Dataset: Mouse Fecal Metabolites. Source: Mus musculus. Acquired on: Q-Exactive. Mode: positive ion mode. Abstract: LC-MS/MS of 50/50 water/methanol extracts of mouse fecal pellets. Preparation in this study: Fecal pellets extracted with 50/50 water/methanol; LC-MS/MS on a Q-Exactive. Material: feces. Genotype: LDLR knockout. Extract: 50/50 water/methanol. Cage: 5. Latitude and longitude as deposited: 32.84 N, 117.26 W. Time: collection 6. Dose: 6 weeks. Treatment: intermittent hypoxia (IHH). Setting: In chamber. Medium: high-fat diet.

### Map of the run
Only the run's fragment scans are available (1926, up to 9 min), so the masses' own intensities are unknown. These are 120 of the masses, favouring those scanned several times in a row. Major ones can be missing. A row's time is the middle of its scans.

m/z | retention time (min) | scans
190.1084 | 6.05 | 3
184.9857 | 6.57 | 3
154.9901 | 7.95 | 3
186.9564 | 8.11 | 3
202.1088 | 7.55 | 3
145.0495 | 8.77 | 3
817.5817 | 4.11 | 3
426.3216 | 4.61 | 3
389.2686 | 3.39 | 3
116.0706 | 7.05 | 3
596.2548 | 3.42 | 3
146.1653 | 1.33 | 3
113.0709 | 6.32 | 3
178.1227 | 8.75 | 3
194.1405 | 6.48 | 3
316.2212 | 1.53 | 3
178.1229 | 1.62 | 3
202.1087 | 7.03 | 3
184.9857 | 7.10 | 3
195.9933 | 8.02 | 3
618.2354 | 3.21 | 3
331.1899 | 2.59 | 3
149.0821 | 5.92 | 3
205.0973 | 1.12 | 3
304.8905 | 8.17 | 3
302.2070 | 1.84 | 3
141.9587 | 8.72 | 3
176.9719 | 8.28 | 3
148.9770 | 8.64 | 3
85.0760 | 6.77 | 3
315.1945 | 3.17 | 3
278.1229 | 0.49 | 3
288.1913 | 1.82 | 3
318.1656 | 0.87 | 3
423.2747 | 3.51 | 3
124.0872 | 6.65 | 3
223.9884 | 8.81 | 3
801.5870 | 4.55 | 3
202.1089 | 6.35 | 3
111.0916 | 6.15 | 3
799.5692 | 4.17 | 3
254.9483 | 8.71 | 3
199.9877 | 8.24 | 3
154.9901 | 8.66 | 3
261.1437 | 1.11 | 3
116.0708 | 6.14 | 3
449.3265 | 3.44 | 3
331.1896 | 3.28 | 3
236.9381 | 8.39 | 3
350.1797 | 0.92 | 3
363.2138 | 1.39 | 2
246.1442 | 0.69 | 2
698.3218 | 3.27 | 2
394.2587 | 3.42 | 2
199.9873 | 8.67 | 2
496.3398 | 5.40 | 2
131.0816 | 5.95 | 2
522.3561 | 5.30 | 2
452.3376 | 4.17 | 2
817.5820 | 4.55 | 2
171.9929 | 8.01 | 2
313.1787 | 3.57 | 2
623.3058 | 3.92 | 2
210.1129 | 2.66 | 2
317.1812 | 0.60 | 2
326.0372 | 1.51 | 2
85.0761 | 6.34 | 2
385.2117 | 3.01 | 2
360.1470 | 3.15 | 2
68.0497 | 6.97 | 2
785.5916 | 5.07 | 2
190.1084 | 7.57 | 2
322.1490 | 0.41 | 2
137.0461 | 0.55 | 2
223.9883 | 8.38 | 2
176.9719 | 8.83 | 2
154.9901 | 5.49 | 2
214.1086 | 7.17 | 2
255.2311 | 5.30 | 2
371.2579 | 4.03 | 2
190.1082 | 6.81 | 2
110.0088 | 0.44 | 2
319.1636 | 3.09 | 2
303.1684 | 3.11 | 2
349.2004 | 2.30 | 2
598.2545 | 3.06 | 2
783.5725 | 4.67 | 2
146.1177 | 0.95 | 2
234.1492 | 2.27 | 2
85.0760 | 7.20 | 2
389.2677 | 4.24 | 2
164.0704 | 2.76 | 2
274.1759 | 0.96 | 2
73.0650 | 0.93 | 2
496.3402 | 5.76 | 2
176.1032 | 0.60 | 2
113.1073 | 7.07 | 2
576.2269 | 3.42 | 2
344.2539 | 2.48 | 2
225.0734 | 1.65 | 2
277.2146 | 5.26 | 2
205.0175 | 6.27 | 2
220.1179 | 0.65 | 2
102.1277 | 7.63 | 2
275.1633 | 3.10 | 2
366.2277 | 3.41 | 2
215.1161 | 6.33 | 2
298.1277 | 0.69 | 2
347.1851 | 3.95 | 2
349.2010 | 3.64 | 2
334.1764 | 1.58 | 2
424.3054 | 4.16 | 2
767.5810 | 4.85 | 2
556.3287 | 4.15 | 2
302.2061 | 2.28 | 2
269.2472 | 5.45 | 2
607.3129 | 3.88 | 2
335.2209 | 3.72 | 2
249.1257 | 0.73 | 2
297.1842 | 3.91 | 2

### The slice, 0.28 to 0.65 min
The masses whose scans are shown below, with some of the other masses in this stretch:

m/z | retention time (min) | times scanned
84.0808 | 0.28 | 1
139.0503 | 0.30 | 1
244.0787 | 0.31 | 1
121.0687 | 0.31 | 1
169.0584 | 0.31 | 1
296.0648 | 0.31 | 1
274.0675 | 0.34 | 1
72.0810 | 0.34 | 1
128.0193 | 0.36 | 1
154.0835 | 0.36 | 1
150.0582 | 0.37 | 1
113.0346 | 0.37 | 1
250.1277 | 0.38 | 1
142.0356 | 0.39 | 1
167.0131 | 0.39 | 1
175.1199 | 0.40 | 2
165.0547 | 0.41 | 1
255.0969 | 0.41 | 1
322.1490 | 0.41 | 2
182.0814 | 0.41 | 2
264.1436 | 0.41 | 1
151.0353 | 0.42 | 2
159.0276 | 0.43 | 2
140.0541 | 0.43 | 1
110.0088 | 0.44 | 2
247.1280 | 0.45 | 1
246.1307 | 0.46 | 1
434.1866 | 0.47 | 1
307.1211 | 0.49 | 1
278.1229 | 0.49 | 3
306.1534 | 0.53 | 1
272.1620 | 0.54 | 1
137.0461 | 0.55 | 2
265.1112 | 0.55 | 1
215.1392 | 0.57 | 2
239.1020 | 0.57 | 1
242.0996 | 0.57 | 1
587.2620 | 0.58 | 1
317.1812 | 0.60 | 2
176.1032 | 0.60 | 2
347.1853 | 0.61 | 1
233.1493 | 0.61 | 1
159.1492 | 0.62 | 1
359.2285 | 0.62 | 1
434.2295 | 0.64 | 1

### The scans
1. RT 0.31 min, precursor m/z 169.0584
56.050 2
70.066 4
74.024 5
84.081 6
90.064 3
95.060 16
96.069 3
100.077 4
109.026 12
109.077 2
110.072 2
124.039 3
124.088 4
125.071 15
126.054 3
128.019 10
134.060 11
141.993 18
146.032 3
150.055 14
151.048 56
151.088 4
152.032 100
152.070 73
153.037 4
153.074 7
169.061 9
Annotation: Likely formula C5H10N2O3 ([M+Na]+, ion C5H10N2NaO3+).
Annotated peaks: 74.024 = C2H4NO2+; 95.060 = C5H7N2+; 100.077 = C5H10NO+; 109.026 = C4H6NaO2+; 151.048 = C5H8N2NaO2+; 152.032 = C5H7NNaO3+
Candidates for C5H10N2O3 [M+Na]+, with the chance of each: Glutamine, NC(=O)CCC(N)C(=O)O: 38%; none of these: 62%

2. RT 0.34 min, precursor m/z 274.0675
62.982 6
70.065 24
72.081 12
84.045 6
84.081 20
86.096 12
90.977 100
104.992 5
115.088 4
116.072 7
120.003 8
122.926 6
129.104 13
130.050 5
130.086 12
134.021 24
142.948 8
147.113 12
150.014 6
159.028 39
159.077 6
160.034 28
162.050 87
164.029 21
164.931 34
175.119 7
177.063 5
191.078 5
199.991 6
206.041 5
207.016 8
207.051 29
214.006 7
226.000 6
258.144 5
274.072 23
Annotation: Low-mass fragments fit 130.050 C5H8NO3+, 86.096 C5H12N+, 84.081 C5H10N+, 84.045 C4H6NO+, 72.081 C4H10N+, 70.065 C4H8N+. Often a marker: 84.081 (lysine or pipecolate immonium), 70.065 (proline immonium); isomers are possible.

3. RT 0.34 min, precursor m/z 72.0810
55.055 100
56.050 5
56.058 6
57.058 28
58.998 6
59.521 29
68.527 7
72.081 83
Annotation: Best ion formula, uncertain: C4H10N+. Possibly formed in the source.
Annotated peaks: 55.055 = C4H7+; 56.050 = C3H6N+; 72.081 = C4H10N+ precursor

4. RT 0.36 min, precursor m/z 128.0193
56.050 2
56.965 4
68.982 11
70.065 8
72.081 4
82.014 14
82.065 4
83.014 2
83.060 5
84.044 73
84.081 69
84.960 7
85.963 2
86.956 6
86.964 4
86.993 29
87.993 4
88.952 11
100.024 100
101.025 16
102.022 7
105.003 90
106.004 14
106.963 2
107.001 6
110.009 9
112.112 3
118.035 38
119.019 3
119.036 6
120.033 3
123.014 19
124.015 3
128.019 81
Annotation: Reads as magnesium adduct ion (MgC3H6NO3+).

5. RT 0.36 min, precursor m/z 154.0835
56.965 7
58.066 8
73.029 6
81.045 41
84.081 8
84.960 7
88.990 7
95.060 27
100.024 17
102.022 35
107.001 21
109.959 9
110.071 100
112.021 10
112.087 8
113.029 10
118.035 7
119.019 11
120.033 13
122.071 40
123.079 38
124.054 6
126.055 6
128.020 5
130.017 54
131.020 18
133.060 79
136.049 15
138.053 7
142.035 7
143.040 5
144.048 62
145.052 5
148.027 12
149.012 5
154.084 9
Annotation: Best ion formula, uncertain: C6H13NNaO2+. This spectrum alone may not be enough to confirm it. Some main peaks are unassigned, so the spectrum may be mixed.

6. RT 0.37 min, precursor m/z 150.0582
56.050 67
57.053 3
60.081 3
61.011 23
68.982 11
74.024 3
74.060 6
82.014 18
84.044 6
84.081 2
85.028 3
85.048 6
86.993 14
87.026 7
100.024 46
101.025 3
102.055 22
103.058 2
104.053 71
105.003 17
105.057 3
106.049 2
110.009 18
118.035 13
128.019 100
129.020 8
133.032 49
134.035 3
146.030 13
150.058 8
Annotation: [M+H]+ of C5H11NO2S: Methionine, CSCCC(N)C(=O)O.

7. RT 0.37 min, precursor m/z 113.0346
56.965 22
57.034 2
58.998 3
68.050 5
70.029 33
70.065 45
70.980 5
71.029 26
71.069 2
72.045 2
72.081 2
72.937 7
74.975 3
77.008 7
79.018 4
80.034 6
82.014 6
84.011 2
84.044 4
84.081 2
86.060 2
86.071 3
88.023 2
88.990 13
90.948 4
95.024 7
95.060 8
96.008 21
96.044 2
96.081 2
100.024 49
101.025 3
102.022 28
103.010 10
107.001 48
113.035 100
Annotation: Likely formula C4H4N2O2 ([M+H]+, ion C4H5N2O2+). Some main peaks are unassigned, so the spectrum may be mixed.

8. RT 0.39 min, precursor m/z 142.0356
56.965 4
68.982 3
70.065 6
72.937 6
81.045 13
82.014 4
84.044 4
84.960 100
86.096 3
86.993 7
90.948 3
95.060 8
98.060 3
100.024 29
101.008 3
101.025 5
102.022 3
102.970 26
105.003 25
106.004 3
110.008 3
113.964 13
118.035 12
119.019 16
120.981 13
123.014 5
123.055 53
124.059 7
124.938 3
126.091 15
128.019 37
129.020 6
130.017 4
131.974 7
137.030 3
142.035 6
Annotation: Precursor loses C2H2O to 100.024. Low-mass fragments fit 81.045 C4H5N2+.

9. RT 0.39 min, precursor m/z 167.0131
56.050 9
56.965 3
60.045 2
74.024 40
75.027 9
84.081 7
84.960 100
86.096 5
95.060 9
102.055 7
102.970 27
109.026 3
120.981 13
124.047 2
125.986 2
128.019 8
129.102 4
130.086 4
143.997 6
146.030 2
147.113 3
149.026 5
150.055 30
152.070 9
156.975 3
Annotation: Reads as calcium adduct ion (CaC5H7N2O2+). A better scan would help confirm this.

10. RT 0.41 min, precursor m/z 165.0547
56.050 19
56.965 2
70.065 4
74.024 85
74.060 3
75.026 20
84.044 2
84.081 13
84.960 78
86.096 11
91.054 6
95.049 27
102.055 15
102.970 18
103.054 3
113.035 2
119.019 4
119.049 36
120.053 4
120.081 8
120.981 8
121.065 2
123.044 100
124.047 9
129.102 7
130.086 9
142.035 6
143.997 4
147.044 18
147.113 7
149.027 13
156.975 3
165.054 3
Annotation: Precursor loses H2O to 147.044, C2H2O to 123.044, CH2O2 to 119.049. Low-mass fragments fit 102.055 C4H8NO2+, 91.054 C7H7+, 86.096 C5H12N+, 56.050 C3H6N+.

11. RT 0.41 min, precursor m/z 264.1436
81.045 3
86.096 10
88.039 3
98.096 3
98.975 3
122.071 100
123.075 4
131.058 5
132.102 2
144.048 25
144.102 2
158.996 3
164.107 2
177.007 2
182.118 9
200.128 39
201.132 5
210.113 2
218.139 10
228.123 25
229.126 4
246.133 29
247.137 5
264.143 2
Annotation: Best ion formula, uncertain: C11H22NO6+.

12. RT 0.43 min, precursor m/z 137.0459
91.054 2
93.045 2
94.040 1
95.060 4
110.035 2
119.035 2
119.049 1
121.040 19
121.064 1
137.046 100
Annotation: Likely formula C5H4N4O ([M+H]+, ion C5H5N4O+).

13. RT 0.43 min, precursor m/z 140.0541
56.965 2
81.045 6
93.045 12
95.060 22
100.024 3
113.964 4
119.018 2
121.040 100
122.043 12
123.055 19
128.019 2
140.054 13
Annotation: Tentatively Urocanic acid, O=C(O)C=Cc1cnc[nH]1 (C6H6N2O2, [M+H]+). Likely class: Azoles. The selected precursor is its M+1 isotope peak.

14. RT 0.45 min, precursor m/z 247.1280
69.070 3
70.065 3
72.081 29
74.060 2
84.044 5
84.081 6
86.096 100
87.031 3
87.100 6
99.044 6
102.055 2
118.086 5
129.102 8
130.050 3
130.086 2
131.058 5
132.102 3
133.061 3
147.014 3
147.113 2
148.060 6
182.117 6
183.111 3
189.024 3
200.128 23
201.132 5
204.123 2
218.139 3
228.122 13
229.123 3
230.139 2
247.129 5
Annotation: [M+H]+ of C10H18N2O5; a weak lead is aspartylleucine, CC(C)CC(NC(=O)C(N)CC(=O)O)C(=O)O or something close to it. Likely class: Carboxylic acids and derivatives.
Annotated peaks: 72.081 = C4H10N+; 84.044 = C4H6NO+; 84.081 = C5H10N+; 86.096 = C5H12N+; 99.044 = C5H7O2+; 118.086 = C5H12NO2+; 129.102 = C6H13N2O+; 148.060 = C5H10NO4+; 247.129 = C10H19N2O5+ precursor

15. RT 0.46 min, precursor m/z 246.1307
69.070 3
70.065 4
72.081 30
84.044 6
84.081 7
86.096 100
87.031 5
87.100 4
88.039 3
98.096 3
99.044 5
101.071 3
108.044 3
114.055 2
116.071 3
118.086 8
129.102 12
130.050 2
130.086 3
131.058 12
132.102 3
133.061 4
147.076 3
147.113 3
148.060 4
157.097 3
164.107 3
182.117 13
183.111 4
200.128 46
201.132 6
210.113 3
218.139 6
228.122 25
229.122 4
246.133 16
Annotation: Low-mass fragments fit 118.086 C5H12NO2+, 86.096 C5H12N+, 84.081 C5H10N+, 72.081 C4H10N+. Often a marker: 86.096 (leucine or isoleucine immonium); isomers are possible.

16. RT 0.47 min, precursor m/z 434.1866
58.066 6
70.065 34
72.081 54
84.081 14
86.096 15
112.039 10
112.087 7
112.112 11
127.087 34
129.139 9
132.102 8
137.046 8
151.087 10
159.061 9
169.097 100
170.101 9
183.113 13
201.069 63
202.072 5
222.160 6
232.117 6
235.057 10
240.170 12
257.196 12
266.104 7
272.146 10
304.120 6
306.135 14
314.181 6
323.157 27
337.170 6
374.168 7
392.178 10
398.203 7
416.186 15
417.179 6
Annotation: Likely formula C17H31N5O4S2 ([M+H]+, ion C17H32N5O4S2+). Likely class: Carboxylic acids and derivatives.
Annotated peaks: 58.066 = C3H8N+; 70.065 = C4H8N+; 72.081 = C4H10N+; 84.081 = C5H10N+; 86.096 = C5H12N+; 112.039 = C5H6NO2+; 112.087 = C5H10N3+; 112.112 = C7H14N+; 127.087 = C6H11N2O+; 129.139 = C7H17N2+; 132.102 = C6H14NO2+; 151.087 = C8H11N2O+; 169.097 = C8H13N2O2+; 183.113 = C9H15N2O2+; 222.160 = C12H20N3O+; 240.170 = C12H22N3O2+; 257.196 = C12H25N4O2+; 266.104 = C14H20NS2+; 272.146 = C11H20N4O4+•; 323.157 = C12H27N4O2S2+; 374.168 = C15H28N5O2S2+; 392.178 = C15H30N5O3S2+

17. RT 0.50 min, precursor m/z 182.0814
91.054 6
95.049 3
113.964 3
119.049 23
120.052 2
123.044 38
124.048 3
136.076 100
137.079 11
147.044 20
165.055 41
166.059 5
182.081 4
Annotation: [M+H]+ of Tyrosine (C9H11NO3); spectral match. NC(Cc1ccc(O)cc1)C(=O)O. Belongs to Organic acids and derivatives > Carboxylic acids and derivatives.
Annotated peaks: 91.054 = C7H7+; 95.049 = C6H7O+; 119.049 = C8H7O+; 123.044 = C7H7O2+; 136.076 = C8H10NO+; 147.044 = C9H7O2+; 165.055 = C9H9O3+; 182.081 = C9H12NO3+ precursor

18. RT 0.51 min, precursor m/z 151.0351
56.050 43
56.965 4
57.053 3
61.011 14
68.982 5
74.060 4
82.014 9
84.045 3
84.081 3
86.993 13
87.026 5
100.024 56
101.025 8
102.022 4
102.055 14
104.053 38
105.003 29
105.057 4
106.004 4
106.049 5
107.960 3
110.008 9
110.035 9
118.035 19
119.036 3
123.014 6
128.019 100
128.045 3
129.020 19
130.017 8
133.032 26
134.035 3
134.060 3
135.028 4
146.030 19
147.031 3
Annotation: Reads as magnesium adduct ion (MgC5H7N2O2+). A better scan would help confirm this.

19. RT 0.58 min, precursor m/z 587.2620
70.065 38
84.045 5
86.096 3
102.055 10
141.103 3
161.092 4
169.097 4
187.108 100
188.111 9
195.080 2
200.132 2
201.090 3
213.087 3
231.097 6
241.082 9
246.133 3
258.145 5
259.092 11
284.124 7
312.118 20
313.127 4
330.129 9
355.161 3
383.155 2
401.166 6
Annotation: Likely formula C24H38N6O11 ([M+H]+, ion C24H39N6O11+). Likely class: Polypeptides.
Annotated peaks: 70.065 = C4H8N+; 84.045 = C4H6NO+; 102.055 = C4H8NO2+; 161.092 = C6H13N2O3+; 169.097 = C8H13N2O2+; 187.108 = C8H15N2O3+; 231.097 = C9H15N2O5+; 258.145 = C11H20N3O4+; 284.124 = C12H18N3O5+; 312.118 = C13H18N3O6+; 330.129 = C13H20N3O7+; 401.166 = C16H25N4O8+
Candidates for C24H38N6O11 [M+H]+, with the chance of each: CC(NC(=O)C1CCCN1C(=O)C(C)NC(=O)C(C)NC(=O)C(CCC(=O)O)NC(=O)C(N)CCC(=O)O)C(=O)O (in silico): 20%; none of these: 80%

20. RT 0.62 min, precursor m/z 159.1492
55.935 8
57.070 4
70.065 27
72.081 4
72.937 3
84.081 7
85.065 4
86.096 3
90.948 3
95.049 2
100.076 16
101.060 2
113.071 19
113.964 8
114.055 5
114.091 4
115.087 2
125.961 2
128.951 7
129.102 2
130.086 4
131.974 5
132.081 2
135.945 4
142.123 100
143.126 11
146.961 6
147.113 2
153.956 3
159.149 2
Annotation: Likely formula C8H18N2O ([M+H]+, ion C8H19N2O+).
Annotated peaks: 70.065 = C4H8N+; 72.081 = C4H10N+; 84.081 = C5H10N+; 85.065 = C5H9O+; 100.076 = C5H10NO+; 142.123 = C8H16NO+; 159.149 = C8H19N2O+ precursor
Candidates for C8H18N2O [M+H]+, with the chance of each: N-(3-aminopropyl)pentanamide, CCCCC(=O)NCCCN (in silico): 5%; putrescine-C4:0, CCCC(=O)NCCCCN: 5%; 5-amino-N-propylpentanamide, CCCNC(=O)CCCCN: 3%; none of these: 87%

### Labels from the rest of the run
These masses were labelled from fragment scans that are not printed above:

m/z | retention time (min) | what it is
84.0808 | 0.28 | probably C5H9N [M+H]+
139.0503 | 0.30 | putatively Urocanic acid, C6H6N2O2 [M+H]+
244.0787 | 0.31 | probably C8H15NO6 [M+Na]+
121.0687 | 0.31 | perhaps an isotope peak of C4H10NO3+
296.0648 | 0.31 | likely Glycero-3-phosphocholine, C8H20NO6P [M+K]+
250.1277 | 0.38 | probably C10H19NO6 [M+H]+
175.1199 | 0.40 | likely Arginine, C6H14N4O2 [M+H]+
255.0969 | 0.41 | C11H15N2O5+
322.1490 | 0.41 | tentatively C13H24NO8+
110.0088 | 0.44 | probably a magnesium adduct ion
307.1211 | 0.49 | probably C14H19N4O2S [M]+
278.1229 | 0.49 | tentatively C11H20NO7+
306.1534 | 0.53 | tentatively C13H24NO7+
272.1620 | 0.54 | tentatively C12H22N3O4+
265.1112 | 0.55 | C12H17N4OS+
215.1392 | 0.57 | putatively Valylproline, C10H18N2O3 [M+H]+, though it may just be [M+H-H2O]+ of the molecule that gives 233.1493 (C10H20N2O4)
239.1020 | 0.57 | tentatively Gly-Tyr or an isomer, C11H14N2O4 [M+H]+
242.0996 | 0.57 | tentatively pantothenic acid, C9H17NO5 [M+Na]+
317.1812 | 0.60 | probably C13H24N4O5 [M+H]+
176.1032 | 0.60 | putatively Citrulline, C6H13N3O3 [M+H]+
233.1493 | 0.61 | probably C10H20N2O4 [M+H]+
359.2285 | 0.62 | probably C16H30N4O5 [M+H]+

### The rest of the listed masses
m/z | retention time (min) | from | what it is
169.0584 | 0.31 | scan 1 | probably C5H10N2O3 [M+Na]+
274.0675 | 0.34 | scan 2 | unknown
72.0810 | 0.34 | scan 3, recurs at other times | tentatively C4H10N+ (perhaps background, or a peak's tail)
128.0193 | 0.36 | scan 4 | probably a magnesium adduct ion
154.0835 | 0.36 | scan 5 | tentatively C6H13NNaO2+ (the spectrum may be mixed)
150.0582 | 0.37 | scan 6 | likely Methionine, C5H11NO2S [M+H]+
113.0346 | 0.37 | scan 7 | probably C4H4N2O2 [M+H]+ (the spectrum may be mixed)
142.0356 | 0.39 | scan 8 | unknown
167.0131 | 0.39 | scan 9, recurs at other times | probably a calcium adduct ion (perhaps background, or a peak's tail)
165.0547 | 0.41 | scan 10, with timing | probably [M+H-NH3]+ of the molecule that gives 182.0814 (putatively Tyrosine)
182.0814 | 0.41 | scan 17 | putatively Tyrosine, C9H11NO3 [M+H]+
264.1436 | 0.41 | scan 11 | tentatively C11H22NO6+
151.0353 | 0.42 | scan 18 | probably a magnesium adduct ion
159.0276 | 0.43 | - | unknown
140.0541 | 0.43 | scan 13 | perhaps an isotope peak of C6H7N2O2+
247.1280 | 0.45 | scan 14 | tentatively aspartylleucine or an isomer, C10H18N2O5 [M+H]+
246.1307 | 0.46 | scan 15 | unknown
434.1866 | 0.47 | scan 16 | probably C17H31N5O4S2 [M+H]+
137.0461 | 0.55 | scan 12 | probably C5H4N4O [M+H]+
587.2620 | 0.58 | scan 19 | probably C24H38N6O11 [M+H]+
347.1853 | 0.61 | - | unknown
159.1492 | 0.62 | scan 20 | probably C8H18N2O [M+H]+
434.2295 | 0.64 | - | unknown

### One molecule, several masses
- At 0.41 min, 2 masses probably come from one molecule, putatively Tyrosine (C9H11NO3): 182.0814 [M+H]+ and 165.0547 [M+H-NH3]+.